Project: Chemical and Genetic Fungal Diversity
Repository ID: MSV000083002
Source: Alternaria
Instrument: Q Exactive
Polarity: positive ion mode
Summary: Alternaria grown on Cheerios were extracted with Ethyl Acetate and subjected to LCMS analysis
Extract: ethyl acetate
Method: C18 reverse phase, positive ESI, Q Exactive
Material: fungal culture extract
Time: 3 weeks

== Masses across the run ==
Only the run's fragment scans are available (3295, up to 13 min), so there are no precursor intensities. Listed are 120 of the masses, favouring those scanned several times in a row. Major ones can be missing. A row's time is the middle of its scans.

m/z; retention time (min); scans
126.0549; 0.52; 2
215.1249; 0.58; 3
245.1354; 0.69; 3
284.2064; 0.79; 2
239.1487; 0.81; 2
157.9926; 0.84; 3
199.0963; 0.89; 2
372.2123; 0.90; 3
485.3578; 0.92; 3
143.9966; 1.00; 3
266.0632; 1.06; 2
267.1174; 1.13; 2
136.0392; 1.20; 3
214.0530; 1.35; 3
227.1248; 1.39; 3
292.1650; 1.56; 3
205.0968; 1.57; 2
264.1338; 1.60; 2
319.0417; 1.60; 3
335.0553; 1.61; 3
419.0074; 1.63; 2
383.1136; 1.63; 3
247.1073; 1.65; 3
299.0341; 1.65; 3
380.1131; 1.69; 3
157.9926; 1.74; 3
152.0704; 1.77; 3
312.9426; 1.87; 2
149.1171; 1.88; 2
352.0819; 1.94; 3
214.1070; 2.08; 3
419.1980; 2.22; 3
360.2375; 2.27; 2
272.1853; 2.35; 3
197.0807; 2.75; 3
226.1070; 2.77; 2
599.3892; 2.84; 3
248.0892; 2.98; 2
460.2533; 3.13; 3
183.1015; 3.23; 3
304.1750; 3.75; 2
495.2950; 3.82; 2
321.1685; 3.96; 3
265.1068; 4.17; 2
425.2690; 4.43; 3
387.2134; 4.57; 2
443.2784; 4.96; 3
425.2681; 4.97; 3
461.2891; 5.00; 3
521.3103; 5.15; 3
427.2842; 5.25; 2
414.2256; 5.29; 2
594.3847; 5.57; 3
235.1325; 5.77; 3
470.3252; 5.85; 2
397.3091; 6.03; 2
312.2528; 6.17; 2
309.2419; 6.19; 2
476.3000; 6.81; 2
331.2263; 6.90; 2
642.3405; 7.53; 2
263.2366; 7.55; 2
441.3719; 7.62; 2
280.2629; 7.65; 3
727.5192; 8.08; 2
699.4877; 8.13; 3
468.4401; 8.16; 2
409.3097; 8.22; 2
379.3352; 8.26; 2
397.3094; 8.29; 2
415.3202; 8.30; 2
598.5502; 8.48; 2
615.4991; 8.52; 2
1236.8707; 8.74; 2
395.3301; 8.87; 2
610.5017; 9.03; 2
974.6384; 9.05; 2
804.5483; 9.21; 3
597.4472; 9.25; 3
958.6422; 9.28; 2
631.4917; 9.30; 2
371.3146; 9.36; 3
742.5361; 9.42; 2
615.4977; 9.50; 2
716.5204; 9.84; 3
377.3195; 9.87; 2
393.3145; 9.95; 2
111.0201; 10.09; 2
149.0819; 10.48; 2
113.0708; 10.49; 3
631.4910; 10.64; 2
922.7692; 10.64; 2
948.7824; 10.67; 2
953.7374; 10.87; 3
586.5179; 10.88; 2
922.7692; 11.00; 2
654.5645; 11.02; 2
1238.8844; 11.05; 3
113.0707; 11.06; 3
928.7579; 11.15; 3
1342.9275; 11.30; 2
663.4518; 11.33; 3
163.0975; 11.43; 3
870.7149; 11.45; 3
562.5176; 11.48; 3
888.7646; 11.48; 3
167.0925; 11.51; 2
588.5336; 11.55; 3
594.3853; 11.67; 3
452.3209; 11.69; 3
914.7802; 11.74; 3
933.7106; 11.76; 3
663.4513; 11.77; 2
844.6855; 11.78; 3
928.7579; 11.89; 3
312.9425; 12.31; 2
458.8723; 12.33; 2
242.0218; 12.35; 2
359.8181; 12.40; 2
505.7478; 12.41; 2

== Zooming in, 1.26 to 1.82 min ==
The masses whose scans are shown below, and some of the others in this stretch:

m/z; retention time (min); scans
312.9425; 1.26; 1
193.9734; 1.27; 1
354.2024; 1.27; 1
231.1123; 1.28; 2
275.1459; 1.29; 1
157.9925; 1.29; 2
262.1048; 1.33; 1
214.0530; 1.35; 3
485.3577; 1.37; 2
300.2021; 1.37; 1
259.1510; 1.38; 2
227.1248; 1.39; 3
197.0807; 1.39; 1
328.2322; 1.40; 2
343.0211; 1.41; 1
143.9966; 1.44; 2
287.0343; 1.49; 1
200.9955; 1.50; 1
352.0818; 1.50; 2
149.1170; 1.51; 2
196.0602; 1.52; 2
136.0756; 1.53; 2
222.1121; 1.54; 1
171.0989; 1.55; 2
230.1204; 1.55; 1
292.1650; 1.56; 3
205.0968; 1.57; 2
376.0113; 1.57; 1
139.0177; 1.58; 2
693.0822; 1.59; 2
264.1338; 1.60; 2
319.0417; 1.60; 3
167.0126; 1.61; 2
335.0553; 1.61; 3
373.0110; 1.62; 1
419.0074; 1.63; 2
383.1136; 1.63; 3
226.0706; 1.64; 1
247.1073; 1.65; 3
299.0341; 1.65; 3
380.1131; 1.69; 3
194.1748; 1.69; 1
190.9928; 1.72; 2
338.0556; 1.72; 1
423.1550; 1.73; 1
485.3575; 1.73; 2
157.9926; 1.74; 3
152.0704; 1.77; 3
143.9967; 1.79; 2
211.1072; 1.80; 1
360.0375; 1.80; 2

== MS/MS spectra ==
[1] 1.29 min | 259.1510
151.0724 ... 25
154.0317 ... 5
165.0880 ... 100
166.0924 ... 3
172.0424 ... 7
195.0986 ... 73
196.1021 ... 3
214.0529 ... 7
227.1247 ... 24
C9H19N6O3+; most likely C9H18N6O3 as [M+H]+. No structure assigned.
Peak formulas, by exact mass:
- m/z 165.0880 C6H9N6+
- m/z 195.0986 C7H11N6O+
- m/z 227.1247 C8H15N6O2+ (loss of CH4O)
Possible structures for C9H18N6O3 [M+H]+ (probability):
- COCNc1nc(NCOC)nc(NCOC)n1 0.45
- COCNc1nc(N)nc(N(COC)COC)n1 0.24
- not listed 0.31

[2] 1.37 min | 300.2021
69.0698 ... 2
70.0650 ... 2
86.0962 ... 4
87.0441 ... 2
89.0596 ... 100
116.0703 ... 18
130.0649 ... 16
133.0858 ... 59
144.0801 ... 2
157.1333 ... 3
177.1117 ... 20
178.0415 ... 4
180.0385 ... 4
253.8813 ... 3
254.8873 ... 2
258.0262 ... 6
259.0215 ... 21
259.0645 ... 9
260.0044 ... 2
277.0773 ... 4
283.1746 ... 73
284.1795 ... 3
C12H26O7, seen as [M+NH4]+; assigned to Hexaethylene glycol, OCCOCCOCCOCCOCCOCCO. Likely class: Organooxygen compounds.
Peak formulas, by exact mass:
- m/z 89.0596 C4H9O2+ from *CCOCCO
- m/z 133.0858 C6H13O3+ from *CCOCCOCCO
- m/z 283.1746 C12H27O7+ (loss of NH3)
Possible structures for C12H26O7 [M+NH4]+ (probability):
- Hexaethylene glycol, OCCOCCOCCOCCOCCOCCO 0.95
- not listed 0.05

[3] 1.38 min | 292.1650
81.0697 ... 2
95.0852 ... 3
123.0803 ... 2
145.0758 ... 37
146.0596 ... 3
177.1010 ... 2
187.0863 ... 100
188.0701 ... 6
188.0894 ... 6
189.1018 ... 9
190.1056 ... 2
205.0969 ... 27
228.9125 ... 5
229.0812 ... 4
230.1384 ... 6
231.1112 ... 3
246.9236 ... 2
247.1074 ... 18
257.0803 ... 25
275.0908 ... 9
C15H22N3O3+; most likely C15H18N2O3 as [M+NH4]+. No structure assigned.
Peak formulas, by exact mass:
- m/z 145.0758 C9H9N2+
- m/z 187.0863 C11H11N2O+
- m/z 188.0701 C11H10NO2+
- m/z 189.1018 C11H13N2O+
- m/z 205.0969 C11H13N2O2+ (loss of C4H9NO)
- m/z 247.1074 C13H15N2O3+ (loss of C2H7N)

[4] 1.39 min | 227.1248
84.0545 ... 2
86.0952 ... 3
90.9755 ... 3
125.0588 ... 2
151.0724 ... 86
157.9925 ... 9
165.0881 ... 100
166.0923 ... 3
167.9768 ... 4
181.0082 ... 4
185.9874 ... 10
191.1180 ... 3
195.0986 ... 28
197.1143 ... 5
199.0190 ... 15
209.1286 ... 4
Ion formula probably C10H20NaO4+. This spectrum alone may not be enough to confirm it.
Peak formulas, by exact mass:
- m/z 151.0724 C7H12NaO2+ (loss of C3H8O2)
- m/z 165.0881 C8H14NaO2+ (loss of C2H6O2)
- m/z 195.0986 C9H16NaO3+ (loss of CH4O)
- m/z 197.1143 C9H18NaO3+ (loss of CH2O)

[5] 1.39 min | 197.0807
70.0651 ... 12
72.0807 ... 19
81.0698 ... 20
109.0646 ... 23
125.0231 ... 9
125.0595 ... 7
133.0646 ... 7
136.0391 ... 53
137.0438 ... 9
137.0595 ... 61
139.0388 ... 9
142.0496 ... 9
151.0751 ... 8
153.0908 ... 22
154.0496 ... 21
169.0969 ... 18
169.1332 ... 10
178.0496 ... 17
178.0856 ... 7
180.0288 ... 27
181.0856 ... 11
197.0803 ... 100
Mass differences fit CO2 to 153.0908, CH2O2 to 151.0751, C2H4O2 to 137.0595, CH2O2 + H2O to 133.0646. Low-mass fragments fit 154.0496 C7H8NO3+, 142.0496 C6H8NO3+, 139.0388 C7H7O3+, 125.0595 C7H9O2+, 125.0231 C6H5O3+, 109.0646 C7H9O+, 81.0698 C6H9+.

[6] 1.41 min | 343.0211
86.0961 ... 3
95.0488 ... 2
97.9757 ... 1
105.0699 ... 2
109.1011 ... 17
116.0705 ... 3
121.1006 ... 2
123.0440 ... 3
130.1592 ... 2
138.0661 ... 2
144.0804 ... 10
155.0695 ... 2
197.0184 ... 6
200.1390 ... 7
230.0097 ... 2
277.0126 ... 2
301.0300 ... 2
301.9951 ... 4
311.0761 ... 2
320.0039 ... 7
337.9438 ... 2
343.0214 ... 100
Low-mass fragments fit 138.0661 C6H8N3O+, 130.1592 C8H20N+, 123.0440 C7H7O2+, 121.1006 C9H13+, 116.0705 C5H10NO2+, 109.1011 C8H13+, 105.0699 C8H9+, 95.0488 C6H7O+, 86.0961 C5H12N+.

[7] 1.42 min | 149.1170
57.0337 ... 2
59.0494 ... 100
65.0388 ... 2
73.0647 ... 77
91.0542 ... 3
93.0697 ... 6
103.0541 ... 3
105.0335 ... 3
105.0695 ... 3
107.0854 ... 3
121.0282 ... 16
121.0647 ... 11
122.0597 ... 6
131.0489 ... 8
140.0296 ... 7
C7H17O3+; most likely C7H16O3 as [M+H]+. No structure assigned.
Peak formulas, by exact mass:
- m/z 59.0494 C3H7O+ (loss of C4H10O2)
- m/z 73.0647 C4H9O+ (loss of C3H8O2)

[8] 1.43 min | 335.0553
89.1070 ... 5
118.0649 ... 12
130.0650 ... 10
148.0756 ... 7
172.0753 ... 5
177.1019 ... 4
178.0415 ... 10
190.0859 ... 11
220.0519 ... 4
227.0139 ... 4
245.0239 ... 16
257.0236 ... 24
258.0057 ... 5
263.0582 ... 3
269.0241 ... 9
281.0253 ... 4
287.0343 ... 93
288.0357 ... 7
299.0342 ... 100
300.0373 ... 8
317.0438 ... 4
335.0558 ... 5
C13H17Cl2N2O4+; most likely C13H16Cl2N2O4 as [M+H]+. No structure assigned.
Peak formulas, by exact mass:
- m/z 89.1070 C4H13N2+
- m/z 118.0649 C8H8N+
- m/z 130.0650 C9H8N+
- m/z 148.0756 C9H10NO+
- m/z 172.0753 C11H10NO+
- m/z 178.0415 C10H9ClN+
- m/z 190.0859 C11H12NO2+
- m/z 245.0239 C10H11Cl2N2O+ (loss of C3H6O3)
- m/z 257.0236 C11H11Cl2N2O+ (loss of C2H6O3)
- m/z 269.0241 C12H11Cl2N2O+
- m/z 287.0343 C12H13Cl2N2O2+ (loss of CH4O2)
- m/z 299.0342 C13H13Cl2N2O2+ (loss of 2 H2O)
- m/z 335.0558 C13H17Cl2N2O4+ precursor
Possible structures for C13H16Cl2N2O4 [M+H]+ (probability):
- CC(=O)Nc1ccc(C(O)C(CO)NC(=O)C(Cl)Cl)cc1 0.44
- not listed 0.56

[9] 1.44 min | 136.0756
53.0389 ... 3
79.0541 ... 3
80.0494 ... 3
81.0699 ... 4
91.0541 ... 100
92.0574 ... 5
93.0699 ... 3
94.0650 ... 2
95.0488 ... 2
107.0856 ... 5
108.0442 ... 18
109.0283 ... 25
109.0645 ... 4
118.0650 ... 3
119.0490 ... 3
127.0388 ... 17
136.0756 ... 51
Composition C8H10NO+; not identified further.
Peak formulas, by exact mass:
- m/z 91.0541 C7H7+ (loss of CH3NO)
- m/z 108.0442 C6H6NO+ (loss of C2H4)
- m/z 109.0645 C7H9O+ (loss of HCN)
- m/z 136.0756 C8H10NO+ precursor

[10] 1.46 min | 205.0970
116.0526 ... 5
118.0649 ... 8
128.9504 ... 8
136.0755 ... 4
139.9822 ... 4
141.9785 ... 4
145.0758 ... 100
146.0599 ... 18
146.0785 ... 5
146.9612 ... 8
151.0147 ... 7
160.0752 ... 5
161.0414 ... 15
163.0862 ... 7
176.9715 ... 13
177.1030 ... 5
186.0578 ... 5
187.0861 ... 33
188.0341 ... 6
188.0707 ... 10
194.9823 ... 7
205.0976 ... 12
C11H13N2O2+; most likely C11H12N2O2 as [M+H]+. No structure assigned.
Peak formulas, by exact mass:
- m/z 118.0649 C8H8N+ (loss of C3H5NO2)
- m/z 136.0755 C8H10NO+ (loss of C3H3NO)
- m/z 145.0758 C9H9N2+ (loss of C2H4O2)
- m/z 146.0599 C9H8NO+ (loss of C2H5NO)
- m/z 160.0752 C10H10NO+ (loss of CH3NO)
- m/z 163.0862 C9H11N2O+ (loss of C2H2O)
- m/z 187.0861 C11H11N2O+ (loss of H2O)
- m/z 188.0707 C11H10NO2+ (loss of NH3)
- m/z 205.0976 C11H13N2O2+ precursor

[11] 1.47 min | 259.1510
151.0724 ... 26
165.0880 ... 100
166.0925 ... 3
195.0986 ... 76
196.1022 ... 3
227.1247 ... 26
C9H19N6O3+; most likely C9H18N6O3 as [M+H]+. No structure assigned.
Peak formulas, by exact mass:
- m/z 165.0880 C6H9N6+
- m/z 195.0986 C7H11N6O+
- m/z 227.1247 C8H15N6O2+ (loss of CH4O)
Possible structures for C9H18N6O3 [M+H]+ (probability):
- COCNc1nc(NCOC)nc(NCOC)n1 0.45
- COCNc1nc(N)nc(N(COC)COC)n1 0.24
- not listed 0.31

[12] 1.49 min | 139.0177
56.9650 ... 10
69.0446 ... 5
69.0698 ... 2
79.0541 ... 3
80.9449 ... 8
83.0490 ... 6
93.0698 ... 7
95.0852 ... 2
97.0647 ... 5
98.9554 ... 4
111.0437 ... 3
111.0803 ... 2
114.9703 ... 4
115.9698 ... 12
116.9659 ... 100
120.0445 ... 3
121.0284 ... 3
Unknown.

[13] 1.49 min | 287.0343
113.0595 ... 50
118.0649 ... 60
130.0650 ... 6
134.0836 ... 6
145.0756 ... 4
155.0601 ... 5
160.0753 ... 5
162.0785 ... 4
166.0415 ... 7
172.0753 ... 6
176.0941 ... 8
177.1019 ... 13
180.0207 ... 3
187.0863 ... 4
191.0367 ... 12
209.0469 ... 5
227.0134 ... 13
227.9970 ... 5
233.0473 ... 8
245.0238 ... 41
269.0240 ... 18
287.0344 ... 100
Ion formula probably C12H13Cl2N2O2+.
Peak formulas, by exact mass:
- m/z 113.0595 C6H9O2+
- m/z 118.0649 C8H8N+
- m/z 130.0650 C9H8N+
- m/z 134.0836 C8H10N2+•
- m/z 145.0756 C9H9N2+
- m/z 155.0601 C10H7N2+
- m/z 160.0753 C10H10NO+
- m/z 166.0415 C9H9ClN+
- m/z 172.0753 C11H10NO+
- m/z 176.0941 C10H12N2O+•
- m/z 177.1019 C10H13N2O+
- m/z 180.0207 C9H7ClNO+
- m/z 187.0863 C11H11N2O+ (loss of CH2Cl2O)
- m/z 191.0367 C10H8ClN2+ (loss of C2H5ClO2)
- m/z 209.0469 C10H10ClN2O+ (loss of C2H3ClO)
- m/z 227.0134 C10H9Cl2N2+ (loss of C2H4O2)
- m/z 227.9970 C10H8Cl2NO+ (loss of C2H5NO)
- m/z 233.0473 C12H10ClN2O+
- m/z 245.0238 C10H11Cl2N2O+ (loss of C2H2O)
- m/z 269.0240 C12H11Cl2N2O+ (loss of H2O)
- m/z 287.0344 C12H13Cl2N2O2+ precursor

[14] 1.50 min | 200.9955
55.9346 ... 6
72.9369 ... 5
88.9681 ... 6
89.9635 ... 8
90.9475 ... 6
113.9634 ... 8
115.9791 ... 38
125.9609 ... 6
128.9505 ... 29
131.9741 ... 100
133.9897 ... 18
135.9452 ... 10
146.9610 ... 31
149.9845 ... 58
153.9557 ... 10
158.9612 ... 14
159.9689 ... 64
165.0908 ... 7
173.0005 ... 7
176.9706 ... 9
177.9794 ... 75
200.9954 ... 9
Reads as inorganic or metal-containing ion.

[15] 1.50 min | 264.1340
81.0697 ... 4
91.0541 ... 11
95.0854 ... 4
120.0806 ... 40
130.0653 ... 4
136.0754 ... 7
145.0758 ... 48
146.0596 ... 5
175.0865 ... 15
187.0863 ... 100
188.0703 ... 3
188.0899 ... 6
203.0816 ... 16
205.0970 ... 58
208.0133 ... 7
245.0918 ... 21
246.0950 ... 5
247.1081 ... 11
C13H18N3O3+; most likely C13H14N2O3 as [M+NH4]+. No structure assigned.
Peak formulas, by exact mass:
- m/z 91.0541 C7H7+
- m/z 120.0806 C8H10N+
- m/z 130.0653 C9H8N+
- m/z 136.0754 C8H10NO+
- m/z 145.0758 C9H9N2+
- m/z 146.0596 C9H8NO+
- m/z 175.0865 C10H11N2O+ (loss of C3H7NO2)
- m/z 187.0863 C11H11N2O+ (loss of C2H7NO2)
- m/z 203.0816 C11H11N2O2+ (loss of C2H7NO)
- m/z 205.0970 C11H13N2O2+ (loss of C2H5NO)
- m/z 247.1081 C13H15N2O3+ (loss of NH3)

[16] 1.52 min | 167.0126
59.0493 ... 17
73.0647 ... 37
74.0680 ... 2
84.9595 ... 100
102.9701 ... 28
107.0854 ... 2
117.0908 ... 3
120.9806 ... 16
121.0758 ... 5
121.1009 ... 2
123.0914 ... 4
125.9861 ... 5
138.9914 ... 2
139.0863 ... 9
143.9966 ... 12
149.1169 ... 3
Reads as inorganic or metal-containing ion.

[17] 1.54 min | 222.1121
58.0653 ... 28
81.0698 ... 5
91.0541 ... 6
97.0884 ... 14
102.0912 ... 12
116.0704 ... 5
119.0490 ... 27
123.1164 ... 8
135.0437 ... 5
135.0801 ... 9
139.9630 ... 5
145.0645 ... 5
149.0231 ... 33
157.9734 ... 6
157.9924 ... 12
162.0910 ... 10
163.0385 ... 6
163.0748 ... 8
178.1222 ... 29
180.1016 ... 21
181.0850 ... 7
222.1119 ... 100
Composition C12H16NO3+; not identified further.
Peak formulas, by exact mass:
- m/z 58.0653 C3H8N+
- m/z 81.0698 C6H9+
- m/z 91.0541 C7H7+
- m/z 102.0912 C5H12NO+
- m/z 116.0704 C5H10NO2+
- m/z 119.0490 C8H7O+
- m/z 123.1164 C9H15+ (loss of C3HNO3)
- m/z 135.0437 C8H7O2+ (loss of C4H9NO)
- m/z 135.0801 C9H11O+ (loss of C3H5NO2)
- m/z 145.0645 C10H9O+ (loss of C2H7NO2)
- m/z 149.0231 C8H5O3+ (loss of C4H11N)
- m/z 162.0910 C10H12NO+ (loss of C2H4O2)
- m/z 163.0385 C9H7O3+ (loss of C3H9N)
- m/z 163.0748 C10H11O2+ (loss of C2H5NO)
- m/z 178.1222 C11H16NO+ (loss of CO2)
- m/z 180.1016 C10H14NO2+ (loss of C2H2O)
- m/z 181.0850 C10H13O3+ (loss of C2H3N)
- m/z 222.1119 C12H16NO3+ precursor

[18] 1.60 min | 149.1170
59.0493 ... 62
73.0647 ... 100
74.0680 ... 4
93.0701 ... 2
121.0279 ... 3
C7H17O3+; most likely C7H16O3 as [M+H]+. No structure assigned.
Peak formulas, by exact mass:
- m/z 59.0493 C3H7O+ (loss of C4H10O2)
- m/z 73.0647 C4H9O+ (loss of C3H8O2)

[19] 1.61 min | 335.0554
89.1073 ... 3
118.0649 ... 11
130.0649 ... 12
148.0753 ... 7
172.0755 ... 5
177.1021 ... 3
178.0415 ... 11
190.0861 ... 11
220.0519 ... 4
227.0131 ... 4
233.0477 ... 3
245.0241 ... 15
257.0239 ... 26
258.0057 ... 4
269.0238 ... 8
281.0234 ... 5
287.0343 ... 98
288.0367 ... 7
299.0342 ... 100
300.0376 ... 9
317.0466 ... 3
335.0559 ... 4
C13H17Cl2N2O4+; most likely C13H16Cl2N2O4 as [M+H]+. No structure assigned.
Peak formulas, by exact mass:
- m/z 118.0649 C8H8N+
- m/z 130.0649 C9H8N+
- m/z 148.0753 C9H10NO+
- m/z 172.0755 C11H10NO+
- m/z 178.0415 C10H9ClN+
- m/z 190.0861 C11H12NO2+
- m/z 227.0131 C10H9Cl2N2+
- m/z 245.0241 C10H11Cl2N2O+ (loss of C3H6O3)
- m/z 257.0239 C11H11Cl2N2O+ (loss of C2H6O3)
- m/z 269.0238 C12H11Cl2N2O+
- m/z 281.0234 C13H11Cl2N2O+ (loss of 3 H2O)
- m/z 287.0343 C12H13Cl2N2O2+ (loss of CH4O2)
- m/z 299.0342 C13H13Cl2N2O2+ (loss of 2 H2O)
- m/z 335.0559 C13H17Cl2N2O4+ precursor
Possible structures for C13H16Cl2N2O4 [M+H]+ (probability):
- CC(=O)Nc1ccc(C(O)C(CO)NC(=O)C(Cl)Cl)cc1 0.44
- not listed 0.56

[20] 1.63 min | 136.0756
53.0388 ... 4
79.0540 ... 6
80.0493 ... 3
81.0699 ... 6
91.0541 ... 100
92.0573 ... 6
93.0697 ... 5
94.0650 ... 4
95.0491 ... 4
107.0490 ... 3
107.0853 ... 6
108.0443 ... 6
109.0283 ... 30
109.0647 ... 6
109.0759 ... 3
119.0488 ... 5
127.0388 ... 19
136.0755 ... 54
Composition C8H10NO+; not identified further.
Peak formulas, by exact mass:
- m/z 79.0540 C6H7+ (loss of C2H3NO)
- m/z 81.0699 C6H9+ (loss of C2HNO)
- m/z 91.0541 C7H7+ (loss of CH3NO)
- m/z 93.0697 C7H9+ (loss of HNCO)
- m/z 94.0650 C6H8N+ (loss of C2H2O)
- m/z 108.0443 C6H6NO+ (loss of C2H4)
- m/z 109.0647 C7H9O+ (loss of HCN)
- m/z 119.0488 C8H7O+ (loss of NH3)
- m/z 136.0755 C8H10NO+ precursor

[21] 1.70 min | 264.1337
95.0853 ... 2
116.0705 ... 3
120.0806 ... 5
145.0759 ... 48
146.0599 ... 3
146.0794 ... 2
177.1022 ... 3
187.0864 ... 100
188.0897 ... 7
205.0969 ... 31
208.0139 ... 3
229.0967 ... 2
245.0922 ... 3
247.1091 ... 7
C13H18N3O3+; most likely C13H14N2O3 as [M+NH4]+. No structure assigned.
Peak formulas, by exact mass:
- m/z 120.0806 C8H10N+
- m/z 145.0759 C9H9N2+
- m/z 187.0864 C11H11N2O+ (loss of C2H7NO2)
- m/z 205.0969 C11H13N2O2+ (loss of C2H5NO)

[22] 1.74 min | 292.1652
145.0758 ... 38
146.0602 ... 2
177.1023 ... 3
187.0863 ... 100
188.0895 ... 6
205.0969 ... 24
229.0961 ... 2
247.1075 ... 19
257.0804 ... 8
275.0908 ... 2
Composition C15H22N3O3+; not identified further.
Peak formulas, by exact mass:
- m/z 145.0758 C9H9N2+
- m/z 187.0863 C11H11N2O+
- m/z 205.0969 C11H13N2O2+ (loss of C4H9NO)
- m/z 247.1075 C13H15N2O3+ (loss of C2H7N)

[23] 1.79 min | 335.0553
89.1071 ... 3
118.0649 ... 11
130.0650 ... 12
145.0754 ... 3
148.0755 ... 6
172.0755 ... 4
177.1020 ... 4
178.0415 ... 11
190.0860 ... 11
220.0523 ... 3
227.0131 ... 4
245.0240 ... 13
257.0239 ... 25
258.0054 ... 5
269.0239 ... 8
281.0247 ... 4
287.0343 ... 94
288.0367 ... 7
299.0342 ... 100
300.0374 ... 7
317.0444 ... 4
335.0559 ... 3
C13H17Cl2N2O4+; most likely C13H16Cl2N2O4 as [M+H]+. No structure assigned.
Peak formulas, by exact mass:
- m/z 118.0649 C8H8N+
- m/z 130.0650 C9H8N+
- m/z 148.0755 C9H10NO+
- m/z 172.0755 C11H10NO+
- m/z 177.1020 C10H13N2O+
- m/z 178.0415 C10H9ClN+
- m/z 190.0860 C11H12NO2+
- m/z 227.0131 C10H9Cl2N2+
- m/z 245.0240 C10H11Cl2N2O+ (loss of C3H6O3)
- m/z 257.0239 C11H11Cl2N2O+ (loss of C2H6O3)
- m/z 269.0239 C12H11Cl2N2O+
- m/z 281.0247 C13H11Cl2N2O+ (loss of 3 H2O)
- m/z 287.0343 C12H13Cl2N2O2+ (loss of CH4O2)
- m/z 299.0342 C13H13Cl2N2O2+ (loss of 2 H2O)
- m/z 335.0559 C13H17Cl2N2O4+ precursor
Possible structures for C13H16Cl2N2O4 [M+H]+ (probability):
- CC(=O)Nc1ccc(C(O)C(CO)NC(=O)C(Cl)Cl)cc1 0.44
- not listed 0.56

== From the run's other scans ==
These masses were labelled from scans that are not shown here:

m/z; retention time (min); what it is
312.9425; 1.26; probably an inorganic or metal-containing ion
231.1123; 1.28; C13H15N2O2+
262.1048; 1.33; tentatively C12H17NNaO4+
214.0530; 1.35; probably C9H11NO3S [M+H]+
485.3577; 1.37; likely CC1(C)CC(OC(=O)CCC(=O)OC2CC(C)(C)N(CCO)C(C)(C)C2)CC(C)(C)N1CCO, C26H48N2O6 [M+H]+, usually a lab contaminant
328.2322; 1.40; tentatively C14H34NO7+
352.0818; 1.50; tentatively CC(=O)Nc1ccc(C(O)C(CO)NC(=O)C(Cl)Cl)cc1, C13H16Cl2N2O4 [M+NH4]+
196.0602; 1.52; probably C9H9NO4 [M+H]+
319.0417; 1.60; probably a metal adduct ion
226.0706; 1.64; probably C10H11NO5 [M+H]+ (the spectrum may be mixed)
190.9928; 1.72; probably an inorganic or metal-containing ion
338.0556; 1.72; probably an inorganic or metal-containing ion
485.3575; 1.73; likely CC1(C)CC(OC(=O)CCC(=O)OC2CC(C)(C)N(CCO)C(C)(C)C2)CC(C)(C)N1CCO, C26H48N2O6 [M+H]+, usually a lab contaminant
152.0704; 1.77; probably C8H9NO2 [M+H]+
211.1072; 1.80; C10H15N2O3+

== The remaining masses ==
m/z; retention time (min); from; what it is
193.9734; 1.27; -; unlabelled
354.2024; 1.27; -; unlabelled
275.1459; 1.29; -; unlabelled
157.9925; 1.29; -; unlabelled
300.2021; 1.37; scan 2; Hexaethylene glycol, C12H26O7 [M+NH4]+, usually a lab contaminant
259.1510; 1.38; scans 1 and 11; probably C9H18N6O3 [M+H]+
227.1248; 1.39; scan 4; tentatively C10H20NaO4+
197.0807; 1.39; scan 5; unlabelled
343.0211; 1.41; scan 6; unlabelled
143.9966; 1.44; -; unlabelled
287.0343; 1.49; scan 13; tentatively C12H13Cl2N2O2+
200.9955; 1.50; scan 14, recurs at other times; probably an inorganic or metal-containing ion (perhaps background, or a peak's tail)
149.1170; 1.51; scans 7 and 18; probably C7H16O3 [M+H]+
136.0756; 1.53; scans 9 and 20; C8H10NO+
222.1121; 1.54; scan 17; C12H16NO3+
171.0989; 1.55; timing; probably [M+Na]+ of the molecule that gives 149.1170 (C7H16O3)
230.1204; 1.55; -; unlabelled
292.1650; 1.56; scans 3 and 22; probably C15H18N2O3 [M+NH4]+
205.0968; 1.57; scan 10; probably C11H12N2O2 [M+H]+
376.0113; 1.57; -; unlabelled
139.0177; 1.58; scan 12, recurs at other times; unlabelled (perhaps background, or a peak's tail)
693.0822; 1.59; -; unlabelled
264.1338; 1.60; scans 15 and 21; probably C13H14N2O3 [M+NH4]+
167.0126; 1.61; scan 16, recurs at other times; probably an inorganic or metal-containing ion (perhaps background, or a peak's tail)
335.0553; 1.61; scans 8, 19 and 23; probably C13H16Cl2N2O4 [M+H]+
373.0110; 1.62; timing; probably [M+K]+ of the molecule that gives 335.0553 (C13H16Cl2N2O4)
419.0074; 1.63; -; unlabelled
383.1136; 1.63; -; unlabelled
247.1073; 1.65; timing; probably [M+H]+ of the molecule that gives 264.1338 (C13H14N2O3)
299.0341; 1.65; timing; probably [M+H-2H2O]+ of the molecule that gives 335.0553 (C13H16Cl2N2O4)
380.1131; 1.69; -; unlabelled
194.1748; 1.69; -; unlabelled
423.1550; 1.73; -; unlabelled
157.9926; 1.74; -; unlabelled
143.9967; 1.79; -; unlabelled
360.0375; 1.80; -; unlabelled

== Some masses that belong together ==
- At 1.51 min, 2 masses probably come from one molecule, C7H16O3: 149.1170 [M+H]+ and 171.0989 [M+Na]+.
- At 1.60 min, 2 masses probably come from one molecule, C13H14N2O3: 264.1338 [M+NH4]+ and 247.1073 [M+H]+.
- At 1.61 min, 3 masses probably come from one molecule, C13H16Cl2N2O4: 335.0553 [M+H]+, 373.0110 [M+K]+ and 299.0341 [M+H-2H2O]+.